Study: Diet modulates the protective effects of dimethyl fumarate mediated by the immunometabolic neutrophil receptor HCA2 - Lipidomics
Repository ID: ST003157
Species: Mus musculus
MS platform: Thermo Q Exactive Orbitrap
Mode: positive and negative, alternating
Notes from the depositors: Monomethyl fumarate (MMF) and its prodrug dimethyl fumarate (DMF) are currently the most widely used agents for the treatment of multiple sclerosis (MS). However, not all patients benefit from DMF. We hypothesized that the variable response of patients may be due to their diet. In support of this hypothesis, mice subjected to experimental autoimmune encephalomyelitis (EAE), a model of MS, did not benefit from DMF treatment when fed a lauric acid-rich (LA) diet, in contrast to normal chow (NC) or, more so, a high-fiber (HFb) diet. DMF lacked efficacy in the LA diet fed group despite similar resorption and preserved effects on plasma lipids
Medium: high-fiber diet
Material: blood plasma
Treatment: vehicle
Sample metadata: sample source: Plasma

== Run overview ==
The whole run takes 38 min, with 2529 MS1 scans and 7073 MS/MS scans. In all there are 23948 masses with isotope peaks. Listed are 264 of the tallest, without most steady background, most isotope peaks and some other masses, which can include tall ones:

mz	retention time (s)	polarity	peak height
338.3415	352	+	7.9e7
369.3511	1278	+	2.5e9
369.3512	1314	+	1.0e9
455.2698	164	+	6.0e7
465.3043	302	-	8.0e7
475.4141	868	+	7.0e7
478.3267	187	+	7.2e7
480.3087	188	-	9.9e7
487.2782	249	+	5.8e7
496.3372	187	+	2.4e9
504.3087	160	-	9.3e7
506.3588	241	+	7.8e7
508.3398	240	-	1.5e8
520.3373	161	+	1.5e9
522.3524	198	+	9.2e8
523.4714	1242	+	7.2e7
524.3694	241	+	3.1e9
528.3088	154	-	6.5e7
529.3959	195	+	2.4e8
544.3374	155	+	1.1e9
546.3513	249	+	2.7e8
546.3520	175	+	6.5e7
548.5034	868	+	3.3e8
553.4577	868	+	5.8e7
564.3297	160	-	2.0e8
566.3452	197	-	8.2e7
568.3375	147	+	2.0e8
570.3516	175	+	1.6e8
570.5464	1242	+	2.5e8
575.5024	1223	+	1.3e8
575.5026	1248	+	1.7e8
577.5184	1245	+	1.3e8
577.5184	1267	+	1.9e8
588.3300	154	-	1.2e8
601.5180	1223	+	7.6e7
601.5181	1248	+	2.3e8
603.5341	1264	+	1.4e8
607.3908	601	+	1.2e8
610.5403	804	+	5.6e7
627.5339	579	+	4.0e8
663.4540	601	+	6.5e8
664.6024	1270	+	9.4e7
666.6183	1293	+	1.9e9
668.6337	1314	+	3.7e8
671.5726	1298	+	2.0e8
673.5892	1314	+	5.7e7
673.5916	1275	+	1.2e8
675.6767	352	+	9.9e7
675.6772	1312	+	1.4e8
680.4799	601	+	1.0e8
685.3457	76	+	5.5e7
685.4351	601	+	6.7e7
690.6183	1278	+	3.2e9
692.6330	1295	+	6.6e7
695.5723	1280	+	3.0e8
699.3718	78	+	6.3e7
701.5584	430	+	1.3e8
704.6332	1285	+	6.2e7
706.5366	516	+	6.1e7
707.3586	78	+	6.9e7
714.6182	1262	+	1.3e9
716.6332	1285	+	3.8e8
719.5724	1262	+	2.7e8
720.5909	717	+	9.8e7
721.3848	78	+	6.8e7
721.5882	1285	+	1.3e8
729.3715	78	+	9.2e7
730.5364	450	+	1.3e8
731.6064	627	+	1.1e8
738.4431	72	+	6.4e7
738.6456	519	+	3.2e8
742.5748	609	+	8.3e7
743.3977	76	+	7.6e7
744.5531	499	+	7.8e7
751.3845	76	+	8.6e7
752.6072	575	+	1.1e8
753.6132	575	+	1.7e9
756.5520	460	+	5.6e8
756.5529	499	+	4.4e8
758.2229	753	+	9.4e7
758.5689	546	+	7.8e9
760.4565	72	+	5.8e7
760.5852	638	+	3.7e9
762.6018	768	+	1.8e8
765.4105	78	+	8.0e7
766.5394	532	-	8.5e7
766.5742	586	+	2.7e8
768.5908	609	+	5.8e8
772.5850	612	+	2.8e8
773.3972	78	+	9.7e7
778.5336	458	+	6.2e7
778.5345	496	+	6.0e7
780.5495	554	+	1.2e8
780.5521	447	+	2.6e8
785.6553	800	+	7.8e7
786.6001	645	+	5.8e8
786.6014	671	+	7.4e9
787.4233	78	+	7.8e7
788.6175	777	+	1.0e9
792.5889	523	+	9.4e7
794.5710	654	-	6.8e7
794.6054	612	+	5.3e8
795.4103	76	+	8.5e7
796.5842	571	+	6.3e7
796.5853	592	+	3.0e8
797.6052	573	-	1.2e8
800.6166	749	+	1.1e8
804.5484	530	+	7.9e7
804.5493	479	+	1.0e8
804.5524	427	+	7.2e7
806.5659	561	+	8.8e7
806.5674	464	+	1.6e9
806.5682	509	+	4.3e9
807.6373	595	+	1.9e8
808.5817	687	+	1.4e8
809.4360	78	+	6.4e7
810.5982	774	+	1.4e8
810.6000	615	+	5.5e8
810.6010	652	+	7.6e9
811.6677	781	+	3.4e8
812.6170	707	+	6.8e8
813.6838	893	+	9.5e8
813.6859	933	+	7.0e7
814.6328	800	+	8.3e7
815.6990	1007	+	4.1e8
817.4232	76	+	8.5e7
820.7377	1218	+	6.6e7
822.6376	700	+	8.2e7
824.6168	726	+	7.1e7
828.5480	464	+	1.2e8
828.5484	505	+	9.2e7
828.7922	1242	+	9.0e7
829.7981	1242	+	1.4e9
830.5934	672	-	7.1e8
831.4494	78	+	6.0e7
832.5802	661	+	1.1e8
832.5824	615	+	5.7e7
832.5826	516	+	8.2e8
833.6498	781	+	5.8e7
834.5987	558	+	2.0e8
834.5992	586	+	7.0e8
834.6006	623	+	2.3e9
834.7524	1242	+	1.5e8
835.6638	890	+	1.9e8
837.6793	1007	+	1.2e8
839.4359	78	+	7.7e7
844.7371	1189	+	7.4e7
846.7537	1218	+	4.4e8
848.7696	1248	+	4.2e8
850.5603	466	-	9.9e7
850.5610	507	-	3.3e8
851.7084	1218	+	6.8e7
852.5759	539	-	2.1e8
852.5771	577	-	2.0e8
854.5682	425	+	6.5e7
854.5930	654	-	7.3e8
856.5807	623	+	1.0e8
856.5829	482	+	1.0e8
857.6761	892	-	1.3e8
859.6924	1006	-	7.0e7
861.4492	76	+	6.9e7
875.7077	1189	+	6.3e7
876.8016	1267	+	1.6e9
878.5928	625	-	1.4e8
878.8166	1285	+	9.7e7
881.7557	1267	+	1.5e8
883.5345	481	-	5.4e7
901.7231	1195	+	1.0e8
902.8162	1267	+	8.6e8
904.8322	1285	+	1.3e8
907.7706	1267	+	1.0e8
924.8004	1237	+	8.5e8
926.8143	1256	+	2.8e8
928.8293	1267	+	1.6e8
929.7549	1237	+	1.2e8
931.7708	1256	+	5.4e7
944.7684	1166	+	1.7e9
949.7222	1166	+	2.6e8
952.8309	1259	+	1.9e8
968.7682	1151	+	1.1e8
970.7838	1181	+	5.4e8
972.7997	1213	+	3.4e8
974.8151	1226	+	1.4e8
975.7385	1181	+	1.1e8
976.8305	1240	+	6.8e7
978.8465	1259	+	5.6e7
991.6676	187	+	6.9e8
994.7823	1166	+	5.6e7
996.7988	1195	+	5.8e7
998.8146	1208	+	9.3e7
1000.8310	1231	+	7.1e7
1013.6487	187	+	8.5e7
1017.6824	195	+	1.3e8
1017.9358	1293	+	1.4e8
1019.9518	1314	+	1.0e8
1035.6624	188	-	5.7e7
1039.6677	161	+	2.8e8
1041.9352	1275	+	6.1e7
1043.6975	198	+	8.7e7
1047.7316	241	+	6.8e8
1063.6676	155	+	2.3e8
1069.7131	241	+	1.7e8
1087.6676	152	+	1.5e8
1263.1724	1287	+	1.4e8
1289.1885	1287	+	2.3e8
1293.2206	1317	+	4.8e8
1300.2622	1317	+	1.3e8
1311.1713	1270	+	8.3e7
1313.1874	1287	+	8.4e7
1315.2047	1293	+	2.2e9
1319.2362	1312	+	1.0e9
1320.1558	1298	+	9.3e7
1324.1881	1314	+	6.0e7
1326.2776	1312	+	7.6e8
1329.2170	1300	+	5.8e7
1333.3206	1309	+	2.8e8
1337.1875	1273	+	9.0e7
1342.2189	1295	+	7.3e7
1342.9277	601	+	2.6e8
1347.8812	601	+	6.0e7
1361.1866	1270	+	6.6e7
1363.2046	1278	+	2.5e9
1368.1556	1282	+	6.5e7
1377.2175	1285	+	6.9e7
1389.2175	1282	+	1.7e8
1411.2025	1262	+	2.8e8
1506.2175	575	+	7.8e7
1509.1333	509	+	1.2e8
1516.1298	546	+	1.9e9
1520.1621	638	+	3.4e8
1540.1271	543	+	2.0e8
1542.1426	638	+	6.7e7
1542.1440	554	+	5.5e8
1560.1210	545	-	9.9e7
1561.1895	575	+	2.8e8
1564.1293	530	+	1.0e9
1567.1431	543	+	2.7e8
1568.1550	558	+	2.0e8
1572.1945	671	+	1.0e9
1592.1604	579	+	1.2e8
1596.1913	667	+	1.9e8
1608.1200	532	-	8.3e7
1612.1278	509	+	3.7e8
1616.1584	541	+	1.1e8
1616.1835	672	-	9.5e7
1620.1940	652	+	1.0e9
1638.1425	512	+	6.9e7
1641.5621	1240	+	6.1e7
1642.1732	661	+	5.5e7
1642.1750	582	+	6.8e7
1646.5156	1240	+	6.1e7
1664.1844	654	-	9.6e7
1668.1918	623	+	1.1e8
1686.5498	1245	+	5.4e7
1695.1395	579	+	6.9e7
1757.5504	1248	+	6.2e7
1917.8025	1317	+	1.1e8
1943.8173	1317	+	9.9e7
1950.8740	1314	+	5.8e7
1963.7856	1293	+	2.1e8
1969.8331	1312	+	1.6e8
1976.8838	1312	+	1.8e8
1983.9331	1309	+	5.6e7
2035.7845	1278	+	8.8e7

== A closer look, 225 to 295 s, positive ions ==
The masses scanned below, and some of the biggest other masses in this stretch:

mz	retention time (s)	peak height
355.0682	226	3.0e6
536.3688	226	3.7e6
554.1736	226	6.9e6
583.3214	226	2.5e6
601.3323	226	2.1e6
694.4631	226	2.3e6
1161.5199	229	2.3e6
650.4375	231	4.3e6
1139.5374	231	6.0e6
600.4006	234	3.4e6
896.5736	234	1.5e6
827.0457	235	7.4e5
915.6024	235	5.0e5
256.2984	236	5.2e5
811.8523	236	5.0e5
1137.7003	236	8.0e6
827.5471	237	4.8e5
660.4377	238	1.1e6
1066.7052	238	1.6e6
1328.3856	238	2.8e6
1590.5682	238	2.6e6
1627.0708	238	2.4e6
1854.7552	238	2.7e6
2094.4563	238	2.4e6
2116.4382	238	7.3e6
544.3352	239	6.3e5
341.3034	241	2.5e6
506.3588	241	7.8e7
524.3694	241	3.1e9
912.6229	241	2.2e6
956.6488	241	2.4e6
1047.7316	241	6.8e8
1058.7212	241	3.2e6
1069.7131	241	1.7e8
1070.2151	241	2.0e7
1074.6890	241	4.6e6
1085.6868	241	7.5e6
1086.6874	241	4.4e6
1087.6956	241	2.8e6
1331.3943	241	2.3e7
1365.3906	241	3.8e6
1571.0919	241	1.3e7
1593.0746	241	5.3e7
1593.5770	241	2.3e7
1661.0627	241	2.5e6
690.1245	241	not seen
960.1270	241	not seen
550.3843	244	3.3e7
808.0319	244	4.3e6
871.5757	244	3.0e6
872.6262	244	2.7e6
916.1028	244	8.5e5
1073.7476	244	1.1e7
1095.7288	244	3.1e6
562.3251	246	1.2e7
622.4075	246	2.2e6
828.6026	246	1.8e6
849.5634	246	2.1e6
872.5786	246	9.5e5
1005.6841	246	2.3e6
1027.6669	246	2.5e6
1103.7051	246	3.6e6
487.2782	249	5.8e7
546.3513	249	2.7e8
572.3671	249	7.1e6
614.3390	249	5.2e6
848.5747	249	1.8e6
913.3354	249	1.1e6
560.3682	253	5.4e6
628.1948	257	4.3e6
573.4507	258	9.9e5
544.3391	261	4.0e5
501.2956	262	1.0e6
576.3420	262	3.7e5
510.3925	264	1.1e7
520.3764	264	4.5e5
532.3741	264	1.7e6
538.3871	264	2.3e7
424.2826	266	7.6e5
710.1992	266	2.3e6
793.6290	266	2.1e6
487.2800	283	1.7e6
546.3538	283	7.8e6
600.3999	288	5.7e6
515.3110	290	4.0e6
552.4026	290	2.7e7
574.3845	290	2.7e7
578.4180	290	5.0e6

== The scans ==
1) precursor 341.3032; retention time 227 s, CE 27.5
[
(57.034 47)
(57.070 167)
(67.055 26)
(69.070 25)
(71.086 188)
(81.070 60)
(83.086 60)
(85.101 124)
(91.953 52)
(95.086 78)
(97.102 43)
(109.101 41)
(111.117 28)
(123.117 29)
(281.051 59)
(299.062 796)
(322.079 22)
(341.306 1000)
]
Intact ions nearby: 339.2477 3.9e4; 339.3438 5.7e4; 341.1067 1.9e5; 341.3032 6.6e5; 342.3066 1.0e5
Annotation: The ion is C21H41O3+.

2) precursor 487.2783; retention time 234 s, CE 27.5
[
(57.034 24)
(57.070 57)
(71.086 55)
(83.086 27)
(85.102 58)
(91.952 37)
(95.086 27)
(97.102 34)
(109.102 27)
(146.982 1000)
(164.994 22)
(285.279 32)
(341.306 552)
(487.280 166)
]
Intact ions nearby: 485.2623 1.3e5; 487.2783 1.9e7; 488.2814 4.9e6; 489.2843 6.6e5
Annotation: Likely formula C23H45O7P ([M+Na]+, ion C23H45NaO7P+). Class: Glycerophospholipids.
Assigned peaks:
m/z 57.070 C4H9+
m/z 71.086 C5H11+
m/z 85.102 C6H13+
m/z 146.982 C2H5NaO4P+
m/z 341.306 C21H41O3+
m/z 487.280 C23H45NaO7P+ precursor
Candidates for C23H45O7P [M+Na]+, with the chance of each:
CCCCCCCCCCCCCCCCCC(=O)OCC(O)COP1(=O)OCCO1 (in silico) 0.19
not listed 0.81

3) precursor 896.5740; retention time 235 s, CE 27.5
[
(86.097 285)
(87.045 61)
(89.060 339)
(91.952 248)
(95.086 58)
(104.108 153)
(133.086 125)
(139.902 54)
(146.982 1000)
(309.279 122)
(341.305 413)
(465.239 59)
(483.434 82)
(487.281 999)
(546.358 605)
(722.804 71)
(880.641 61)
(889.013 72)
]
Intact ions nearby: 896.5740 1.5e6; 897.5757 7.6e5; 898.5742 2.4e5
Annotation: Fragments with one fitting formula: 104.108 C5H14NO+, 95.086 C7H11+, 89.060 C4H9O2+, 87.045 C4H7O2+, 86.097 C5H12N+.

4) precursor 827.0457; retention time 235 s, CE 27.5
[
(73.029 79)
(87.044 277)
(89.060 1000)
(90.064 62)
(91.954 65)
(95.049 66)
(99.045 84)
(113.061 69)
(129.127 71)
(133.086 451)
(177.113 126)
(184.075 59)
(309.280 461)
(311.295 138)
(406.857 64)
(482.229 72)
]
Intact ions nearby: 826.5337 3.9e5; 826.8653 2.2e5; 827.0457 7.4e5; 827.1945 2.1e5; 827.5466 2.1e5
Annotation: Fragments with one fitting formula: 89.060 C4H9O2+, 87.044 C4H7O2+, 73.029 C3H5O2+.

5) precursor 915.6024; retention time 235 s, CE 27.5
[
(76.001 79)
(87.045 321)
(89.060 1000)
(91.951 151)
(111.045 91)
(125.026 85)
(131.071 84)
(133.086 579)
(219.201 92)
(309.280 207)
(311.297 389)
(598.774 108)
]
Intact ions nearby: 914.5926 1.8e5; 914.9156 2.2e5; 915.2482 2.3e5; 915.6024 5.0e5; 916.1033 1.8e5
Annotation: Fragments with one fitting formula: 89.060 C4H9O2+, 87.045 C4H7O2+.

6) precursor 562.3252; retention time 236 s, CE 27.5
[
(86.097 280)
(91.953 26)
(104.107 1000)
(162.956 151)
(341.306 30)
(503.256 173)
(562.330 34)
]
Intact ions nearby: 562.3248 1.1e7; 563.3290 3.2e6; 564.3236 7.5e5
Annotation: Likely the lipid LPC 18:0 (C26H54NO7P, [M+K]+).
Assigned peaks:
m/z 86.097 C5H12N+
m/z 104.107 C5H14NO+
m/z 162.956 C2H5KO4P+
m/z 503.256 C23H45KO7P+ loss of C3H9N
m/z 562.330 C26H54KNO7P+ precursor

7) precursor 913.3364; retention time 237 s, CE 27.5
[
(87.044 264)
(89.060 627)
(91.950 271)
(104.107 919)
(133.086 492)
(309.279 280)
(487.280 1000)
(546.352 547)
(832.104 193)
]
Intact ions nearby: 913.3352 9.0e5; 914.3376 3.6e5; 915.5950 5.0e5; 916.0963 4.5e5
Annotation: Fragments with one fitting formula: 104.107 C5H14NO+, 89.060 C4H9O2+, 87.044 C4H7O2+.

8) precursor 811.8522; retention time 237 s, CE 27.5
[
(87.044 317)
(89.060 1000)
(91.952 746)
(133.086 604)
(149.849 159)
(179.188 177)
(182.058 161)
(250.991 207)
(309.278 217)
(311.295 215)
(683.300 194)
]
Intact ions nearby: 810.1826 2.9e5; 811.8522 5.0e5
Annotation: Fragments with one fitting formula: 89.060 C4H9O2+, 87.044 C4H7O2+.

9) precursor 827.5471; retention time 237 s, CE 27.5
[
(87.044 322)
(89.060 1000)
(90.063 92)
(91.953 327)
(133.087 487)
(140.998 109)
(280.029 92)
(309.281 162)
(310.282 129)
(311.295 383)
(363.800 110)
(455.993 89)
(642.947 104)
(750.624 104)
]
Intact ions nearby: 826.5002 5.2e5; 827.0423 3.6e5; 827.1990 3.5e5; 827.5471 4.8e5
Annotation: Fragments with one fitting formula: 89.060 C4H9O2+, 87.044 C4H7O2+.

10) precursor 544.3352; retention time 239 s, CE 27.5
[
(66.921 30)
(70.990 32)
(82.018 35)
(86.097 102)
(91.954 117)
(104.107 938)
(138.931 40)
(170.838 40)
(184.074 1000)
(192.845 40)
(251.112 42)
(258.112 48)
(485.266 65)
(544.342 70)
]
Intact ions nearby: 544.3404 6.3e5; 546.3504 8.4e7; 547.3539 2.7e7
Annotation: Likely the lipid LPC 20:4 (C28H50NO7P, [M+H]+).
Assigned peaks:
m/z 86.097 C5H12N+
m/z 104.107 C5H14NO+
m/z 184.074 C5H15NO4P+
m/z 485.266 C25H42O7P+ loss of C3H9N
m/z 544.342 C28H51NO7P+ precursor

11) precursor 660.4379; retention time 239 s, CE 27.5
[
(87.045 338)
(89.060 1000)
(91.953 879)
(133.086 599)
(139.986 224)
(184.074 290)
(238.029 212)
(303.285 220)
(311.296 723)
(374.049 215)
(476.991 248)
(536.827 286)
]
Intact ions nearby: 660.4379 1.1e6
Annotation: Fragments with one fitting formula: 89.060 C4H9O2+, 87.045 C4H7O2+.

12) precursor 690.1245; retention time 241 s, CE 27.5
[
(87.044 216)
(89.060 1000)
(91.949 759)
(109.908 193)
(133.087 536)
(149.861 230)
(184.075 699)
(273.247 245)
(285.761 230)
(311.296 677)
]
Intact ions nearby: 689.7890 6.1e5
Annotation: Fragments with one fitting formula: 89.060 C4H9O2+, 87.044 C4H7O2+.

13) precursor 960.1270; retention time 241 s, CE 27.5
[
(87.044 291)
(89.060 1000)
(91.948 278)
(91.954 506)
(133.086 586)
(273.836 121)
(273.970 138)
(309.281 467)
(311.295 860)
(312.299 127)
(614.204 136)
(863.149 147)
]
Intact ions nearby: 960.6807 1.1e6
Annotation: Fragments with one fitting formula: 89.060 C4H9O2+, 87.044 C4H7O2+.

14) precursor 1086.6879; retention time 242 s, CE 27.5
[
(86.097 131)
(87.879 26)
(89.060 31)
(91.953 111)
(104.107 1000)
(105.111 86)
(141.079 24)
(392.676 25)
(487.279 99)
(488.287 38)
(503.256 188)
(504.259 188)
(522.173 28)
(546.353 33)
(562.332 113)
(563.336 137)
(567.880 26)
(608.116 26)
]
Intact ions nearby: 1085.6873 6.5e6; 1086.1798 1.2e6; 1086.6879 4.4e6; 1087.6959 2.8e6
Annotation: Fragments with one fitting formula: 104.107 C5H14NO+, 86.097 C5H12N+.

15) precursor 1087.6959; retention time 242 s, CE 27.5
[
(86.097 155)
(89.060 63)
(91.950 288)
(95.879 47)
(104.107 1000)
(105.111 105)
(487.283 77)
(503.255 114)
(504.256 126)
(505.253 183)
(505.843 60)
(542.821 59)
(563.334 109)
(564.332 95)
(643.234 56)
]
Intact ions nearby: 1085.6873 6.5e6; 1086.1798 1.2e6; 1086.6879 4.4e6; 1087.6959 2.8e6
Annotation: Fragments with one fitting formula: 104.107 C5H14NO+, 89.060 C4H9O2+, 86.097 C5H12N+.

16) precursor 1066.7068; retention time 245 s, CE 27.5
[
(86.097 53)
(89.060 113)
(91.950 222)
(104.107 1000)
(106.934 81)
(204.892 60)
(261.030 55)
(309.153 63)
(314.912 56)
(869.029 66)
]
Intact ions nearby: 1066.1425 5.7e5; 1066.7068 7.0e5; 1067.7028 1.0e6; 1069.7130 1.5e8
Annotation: Fragments with one fitting formula: 104.107 C5H14NO+, 89.060 C4H9O2+, 86.097 C5H12N+.

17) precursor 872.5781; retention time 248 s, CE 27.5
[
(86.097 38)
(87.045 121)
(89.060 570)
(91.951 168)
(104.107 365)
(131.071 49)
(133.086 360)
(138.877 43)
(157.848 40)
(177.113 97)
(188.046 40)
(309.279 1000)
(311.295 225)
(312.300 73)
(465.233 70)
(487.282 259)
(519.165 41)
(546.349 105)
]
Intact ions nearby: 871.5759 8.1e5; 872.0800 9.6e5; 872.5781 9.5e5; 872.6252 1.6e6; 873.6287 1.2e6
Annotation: Fragments with one fitting formula: 104.107 C5H14NO+, 89.060 C4H9O2+, 87.045 C4H7O2+. The spectrum may be mixed.

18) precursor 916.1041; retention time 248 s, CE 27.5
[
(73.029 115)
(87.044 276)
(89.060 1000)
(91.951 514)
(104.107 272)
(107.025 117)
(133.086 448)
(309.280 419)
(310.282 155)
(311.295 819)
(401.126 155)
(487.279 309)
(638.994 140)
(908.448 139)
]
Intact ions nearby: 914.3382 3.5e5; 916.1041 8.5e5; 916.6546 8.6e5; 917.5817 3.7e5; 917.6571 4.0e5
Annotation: Fragments with one fitting formula: 104.107 C5H14NO+, 89.060 C4H9O2+, 87.044 C4H7O2+, 73.029 C3H5O2+.

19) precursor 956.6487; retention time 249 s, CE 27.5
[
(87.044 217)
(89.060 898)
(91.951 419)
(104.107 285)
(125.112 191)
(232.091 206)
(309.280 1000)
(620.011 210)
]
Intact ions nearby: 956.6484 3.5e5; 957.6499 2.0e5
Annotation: Fragments with one fitting formula: 104.107 C5H14NO+, 89.060 C4H9O2+, 87.044 C4H7O2+.

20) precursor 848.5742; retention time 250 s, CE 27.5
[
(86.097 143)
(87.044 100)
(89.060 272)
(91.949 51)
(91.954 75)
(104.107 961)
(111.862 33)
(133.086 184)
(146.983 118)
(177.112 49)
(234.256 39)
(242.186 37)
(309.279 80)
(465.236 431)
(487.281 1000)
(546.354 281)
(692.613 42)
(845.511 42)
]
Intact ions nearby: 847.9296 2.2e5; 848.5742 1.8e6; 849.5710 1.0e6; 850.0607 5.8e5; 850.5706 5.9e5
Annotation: Fragments with one fitting formula: 104.107 C5H14NO+, 89.060 C4H9O2+, 87.044 C4H7O2+, 86.097 C5H12N+.

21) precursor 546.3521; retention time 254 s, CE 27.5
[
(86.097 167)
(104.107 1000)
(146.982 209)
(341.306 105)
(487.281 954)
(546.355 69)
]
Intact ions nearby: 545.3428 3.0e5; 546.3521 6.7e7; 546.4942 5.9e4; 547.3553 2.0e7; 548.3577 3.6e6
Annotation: This mass peaks at the same time as that of scan 6, and the two masses fit one molecule, C26H54NO7P, as [M+K]+ there and [M+Na]+ here. Lipid LPC 18:0 (C26H54NO7P, [M+Na]+), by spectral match. Class: lysophosphatidylcholine.
Assigned peaks:
m/z 86.097 C5H12N+
m/z 104.107 C5H14NO+
m/z 146.982 C2H5NaO4P+
m/z 341.306 C21H41O3+
m/z 487.281 C23H45NaO7P+ loss of C3H9N
m/z 546.355 C26H54NNaO7P+ precursor

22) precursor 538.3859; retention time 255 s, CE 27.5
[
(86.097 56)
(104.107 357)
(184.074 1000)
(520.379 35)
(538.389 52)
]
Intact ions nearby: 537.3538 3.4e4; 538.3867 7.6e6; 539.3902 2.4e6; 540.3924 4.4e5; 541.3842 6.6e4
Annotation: Fragments are those of a lysophosphatidylcholine. Mass fits LPC 19:0, C27H56NO7P, as [M+H]+.
Assigned peaks:
m/z 86.097 C5H12N+
m/z 104.107 C5H14NO+
m/z 184.074 C5H15NO4P+
m/z 538.389 C27H57NO7P+ precursor

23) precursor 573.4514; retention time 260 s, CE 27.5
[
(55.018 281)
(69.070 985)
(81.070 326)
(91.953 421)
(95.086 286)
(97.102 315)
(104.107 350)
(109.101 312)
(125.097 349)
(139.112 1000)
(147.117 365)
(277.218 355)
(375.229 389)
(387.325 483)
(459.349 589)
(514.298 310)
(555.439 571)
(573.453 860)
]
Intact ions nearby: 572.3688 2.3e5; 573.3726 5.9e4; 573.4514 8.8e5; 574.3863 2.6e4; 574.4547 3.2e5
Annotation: Ion formula probably C36H61O5+.
Assigned peaks:
m/z 55.018 C3H3O+
m/z 69.070 C5H9+
m/z 81.070 C6H9+
m/z 95.086 C7H11+
m/z 97.102 C7H13+
m/z 109.101 C8H13+
m/z 125.097 C8H13O+
m/z 139.112 C9H15O+
m/z 147.117 C11H15+
m/z 277.218 C18H29O2+
m/z 387.325 C26H43O2+
m/z 459.349 C29H47O4+
m/z 555.439 C36H59O4+ loss of H2O
m/z 573.453 C36H61O5+ precursor

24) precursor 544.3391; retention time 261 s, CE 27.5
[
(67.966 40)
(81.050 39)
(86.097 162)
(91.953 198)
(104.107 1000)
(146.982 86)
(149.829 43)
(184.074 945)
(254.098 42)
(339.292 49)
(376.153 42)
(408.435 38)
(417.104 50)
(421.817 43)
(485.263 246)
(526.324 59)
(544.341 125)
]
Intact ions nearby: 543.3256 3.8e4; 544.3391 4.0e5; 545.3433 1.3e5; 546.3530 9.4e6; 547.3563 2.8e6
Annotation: Likely the lipid LPC 20:4 (C28H50NO7P, [M+H]+).
Assigned peaks:
m/z 86.097 C5H12N+
m/z 104.107 C5H14NO+
m/z 184.074 C5H15NO4P+
m/z 339.292 C21H39O3+
m/z 376.153 C16H27NO7P+
m/z 544.341 C28H51NO7P+ precursor

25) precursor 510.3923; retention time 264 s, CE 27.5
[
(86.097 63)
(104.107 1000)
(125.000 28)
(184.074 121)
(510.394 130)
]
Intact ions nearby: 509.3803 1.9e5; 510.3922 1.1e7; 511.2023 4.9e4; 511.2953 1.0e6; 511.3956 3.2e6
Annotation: Lipid LPC O-18:0 (C26H56NO6P, [M+H]+), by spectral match. (ether lysophosphatidylcholine).
Assigned peaks:
m/z 86.097 C5H12N+
m/z 104.107 C5H14NO+
m/z 125.000 C2H6O4P+
m/z 184.074 C5H15NO4P+
m/z 510.394 C26H57NO6P+ precursor

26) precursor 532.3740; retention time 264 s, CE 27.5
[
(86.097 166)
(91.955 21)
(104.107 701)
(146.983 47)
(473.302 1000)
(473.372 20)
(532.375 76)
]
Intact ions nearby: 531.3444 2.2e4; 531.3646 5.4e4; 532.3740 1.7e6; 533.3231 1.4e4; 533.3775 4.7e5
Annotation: Comes out with scan 25, and the two masses fit one molecule, C26H56NO6P, as [M+H]+ there and [M+Na]+ here. Likely the lipid LPC O-18:0 (C26H56NO6P, [M+Na]+).
Assigned peaks:
m/z 86.097 C5H12N+
m/z 104.107 C5H14NO+
m/z 146.983 C2H5NaO4P+
m/z 473.302 C23H47NaO6P+ loss of C3H9N
m/z 532.375 C26H56NNaO6P+ precursor

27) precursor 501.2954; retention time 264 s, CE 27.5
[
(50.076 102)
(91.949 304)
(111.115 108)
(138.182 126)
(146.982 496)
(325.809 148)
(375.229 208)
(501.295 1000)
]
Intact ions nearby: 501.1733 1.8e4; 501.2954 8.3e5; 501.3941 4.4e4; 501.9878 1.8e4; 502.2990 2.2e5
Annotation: The ion is C24H47NaO7P+. This ion alone may not settle the call.

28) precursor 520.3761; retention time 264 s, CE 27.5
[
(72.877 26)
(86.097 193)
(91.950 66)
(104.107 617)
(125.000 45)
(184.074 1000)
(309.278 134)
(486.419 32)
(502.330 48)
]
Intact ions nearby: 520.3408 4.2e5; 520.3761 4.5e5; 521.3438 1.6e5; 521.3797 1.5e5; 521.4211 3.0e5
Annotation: Elutes with scan 22, and the two masses fit one molecule, C27H56NO7P, as [M+H]+ there and [M+H-H2O]+ here. The ion is then C27H55NO6P+.
Assigned peaks:
m/z 86.097 C5H12N+
m/z 104.107 C5H14NO+
m/z 125.000 C2H6O4P+
m/z 184.074 C5H15NO4P+
m/z 309.278 C20H37O2+

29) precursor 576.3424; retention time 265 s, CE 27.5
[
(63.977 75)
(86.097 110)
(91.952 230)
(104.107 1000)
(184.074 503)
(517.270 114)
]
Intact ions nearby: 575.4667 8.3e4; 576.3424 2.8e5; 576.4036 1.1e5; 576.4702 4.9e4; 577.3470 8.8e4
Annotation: Appears at about the same time as scan 22, and the two masses fit one molecule, C27H56NO7P, as [M+H]+ there and [M+K]+ here. Without that clue: Tentatively CCCCCCCCCCCCCCCCCC(=O)OCC(O)COP(=O)([O-])OCCC[N+](C)(C)C or a related isomer (C27H56NO7P, [M+K]+). Class: Glycerophospholipids. This ion alone may not settle the call.
Assigned peaks:
m/z 86.097 C5H12N+
m/z 104.107 C5H14NO+
m/z 517.270 C24H47KO7P+ loss of C3H9N

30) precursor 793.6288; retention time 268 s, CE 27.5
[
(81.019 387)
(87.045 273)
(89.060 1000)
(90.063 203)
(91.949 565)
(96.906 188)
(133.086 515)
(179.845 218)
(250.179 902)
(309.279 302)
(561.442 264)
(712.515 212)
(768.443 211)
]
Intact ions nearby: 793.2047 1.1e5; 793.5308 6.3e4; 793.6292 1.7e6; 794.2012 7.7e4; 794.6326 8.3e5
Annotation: Fragments with one fitting formula: 89.060 C4H9O2+, 87.045 C4H7O2+.

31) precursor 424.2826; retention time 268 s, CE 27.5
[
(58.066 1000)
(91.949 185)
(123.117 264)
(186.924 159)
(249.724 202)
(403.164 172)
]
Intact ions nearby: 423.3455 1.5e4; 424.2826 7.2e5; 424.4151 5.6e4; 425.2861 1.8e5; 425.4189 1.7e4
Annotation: Fragments with one fitting formula: 123.117 C9H15+, 58.066 C3H8N+. Ranked ion formulas (unconfirmed): C20H43NO6P+ 0.18; C27H38NO3+ 0.09.

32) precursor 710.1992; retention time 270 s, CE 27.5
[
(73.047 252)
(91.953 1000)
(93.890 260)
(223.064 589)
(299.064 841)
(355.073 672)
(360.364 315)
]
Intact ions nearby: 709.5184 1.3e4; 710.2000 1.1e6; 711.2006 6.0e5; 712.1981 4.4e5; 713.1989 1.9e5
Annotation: Reads as siloxane background ion.

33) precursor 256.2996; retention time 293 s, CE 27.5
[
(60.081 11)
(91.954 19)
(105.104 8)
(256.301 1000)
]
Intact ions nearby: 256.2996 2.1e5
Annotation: Ion formula probably C17H38N+.

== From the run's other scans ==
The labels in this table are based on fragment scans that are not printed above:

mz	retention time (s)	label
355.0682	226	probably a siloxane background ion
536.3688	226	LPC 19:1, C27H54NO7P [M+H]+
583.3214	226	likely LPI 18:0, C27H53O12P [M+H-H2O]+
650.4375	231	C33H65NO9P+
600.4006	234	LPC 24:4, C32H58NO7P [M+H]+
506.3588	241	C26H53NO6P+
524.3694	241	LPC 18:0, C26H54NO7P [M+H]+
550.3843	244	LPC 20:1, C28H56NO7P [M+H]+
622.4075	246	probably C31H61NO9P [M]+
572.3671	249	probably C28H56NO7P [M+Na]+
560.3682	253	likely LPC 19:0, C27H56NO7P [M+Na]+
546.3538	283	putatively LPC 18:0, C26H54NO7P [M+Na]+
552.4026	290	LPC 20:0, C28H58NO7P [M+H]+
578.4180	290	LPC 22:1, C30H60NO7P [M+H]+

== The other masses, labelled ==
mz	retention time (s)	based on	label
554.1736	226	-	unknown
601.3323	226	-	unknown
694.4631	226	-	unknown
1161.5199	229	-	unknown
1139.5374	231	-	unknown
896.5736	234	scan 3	unknown
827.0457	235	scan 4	unknown
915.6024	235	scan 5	unknown
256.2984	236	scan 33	tentatively C17H38N+
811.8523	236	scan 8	unknown
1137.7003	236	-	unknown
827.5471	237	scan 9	unknown
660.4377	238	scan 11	unknown
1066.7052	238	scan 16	unknown
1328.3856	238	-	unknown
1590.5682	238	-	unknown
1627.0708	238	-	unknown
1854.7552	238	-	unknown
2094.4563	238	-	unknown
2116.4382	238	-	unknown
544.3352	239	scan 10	likely LPC 20:4, C28H50NO7P [M+H]+
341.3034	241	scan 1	probably C21H41O3+
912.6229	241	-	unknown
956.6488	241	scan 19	unknown
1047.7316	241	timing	probably [2M+H]+ of the molecule that gives 524.3694 (LPC 18:0)
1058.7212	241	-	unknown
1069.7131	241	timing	probably [2M+Na]+ of the molecule that gives 524.3694 (LPC 18:0)
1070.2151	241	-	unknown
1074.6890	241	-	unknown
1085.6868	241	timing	probably [2M+K]+ of the molecule that gives 524.3694 (LPC 18:0)
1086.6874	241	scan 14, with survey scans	probably an isotope peak of 1085.6868
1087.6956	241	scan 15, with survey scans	probably an isotope peak of 1085.6868
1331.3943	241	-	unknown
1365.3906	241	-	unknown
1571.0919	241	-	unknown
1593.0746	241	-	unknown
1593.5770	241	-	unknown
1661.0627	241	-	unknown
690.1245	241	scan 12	unknown
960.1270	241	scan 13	unknown
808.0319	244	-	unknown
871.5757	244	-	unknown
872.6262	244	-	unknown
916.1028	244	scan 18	unknown
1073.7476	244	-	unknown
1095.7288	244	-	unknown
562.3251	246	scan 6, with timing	probably [M+K]+ of the molecule that gives 546.3513 (putatively LPC 18:0)
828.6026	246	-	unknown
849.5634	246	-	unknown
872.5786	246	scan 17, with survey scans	probably an isotope peak of 871.5757
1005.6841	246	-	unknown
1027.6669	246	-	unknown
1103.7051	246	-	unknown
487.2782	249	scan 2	probably C23H45O7P [M+Na]+
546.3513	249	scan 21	putatively LPC 18:0, C26H54NO7P [M+Na]+
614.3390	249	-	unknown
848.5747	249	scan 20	unknown
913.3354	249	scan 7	unknown
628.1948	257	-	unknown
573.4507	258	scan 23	tentatively C36H61O5+
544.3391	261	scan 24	likely LPC 20:4, C28H50NO7P [M+H]+
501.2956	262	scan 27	probably C24H47NaO7P+
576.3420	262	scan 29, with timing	tentatively CCCCCCCCCCCCCCCCCC(=O)OCC(O)COP(=O)([O-])OCCC[N+](C)(C)C or an isomer, C27H56NO7P [M+K]+, though it may just be [M+K]+ of the molecule that gives 538.3871 (LPC 19:0)
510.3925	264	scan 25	putatively LPC O-18:0, C26H56NO6P [M+H]+
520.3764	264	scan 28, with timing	probably [M+H-H2O]+ of the molecule that gives 538.3871 (LPC 19:0)
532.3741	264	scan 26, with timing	probably [M+Na]+ of the molecule that gives 510.3925 (putatively LPC O-18:0)
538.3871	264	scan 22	LPC 19:0, C27H56NO7P [M+H]+
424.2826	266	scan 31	unknown
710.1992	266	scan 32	probably a siloxane background ion
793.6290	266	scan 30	unknown
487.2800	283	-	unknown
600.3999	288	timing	probably [M+Na]+ of the molecule that gives 578.4180 (LPC 22:1)
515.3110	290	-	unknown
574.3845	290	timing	probably [M+Na]+ of the molecule that gives 552.4026 (LPC 20:0)

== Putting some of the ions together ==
- At 241 s, 4 masses probably come from one molecule, LPC 18:0 (C26H54NO7P): 524.3694 [M+H]+, 1047.7316 [2M+H]+, 1069.7131 [2M+Na]+ and 1085.6868 [2M+K]+.
- At 249 s, 2 masses probably come from one molecule, putatively LPC 18:0 (C26H54NO7P): 546.3513 [M+Na]+ and 562.3251 [M+K]+.
- At 264 s, 2 masses probably come from one molecule, LPC 19:0 (C27H56NO7P): 538.3871 [M+H]+ and 520.3764 [M+H-H2O]+.
- At 264 s, 2 masses probably come from one molecule, putatively LPC O-18:0 (C26H56NO6P): 510.3925 [M+H]+ and 532.3741 [M+Na]+.
- At 290 s, 2 masses probably come from one molecule, LPC 20:0 (C28H58NO7P): 552.4026 [M+H]+ and 574.3845 [M+Na]+.
- At 290 s, 2 masses probably come from one molecule, LPC 22:1 (C30H60NO7P): 578.4180 [M+H]+ and 600.3999 [M+Na]+.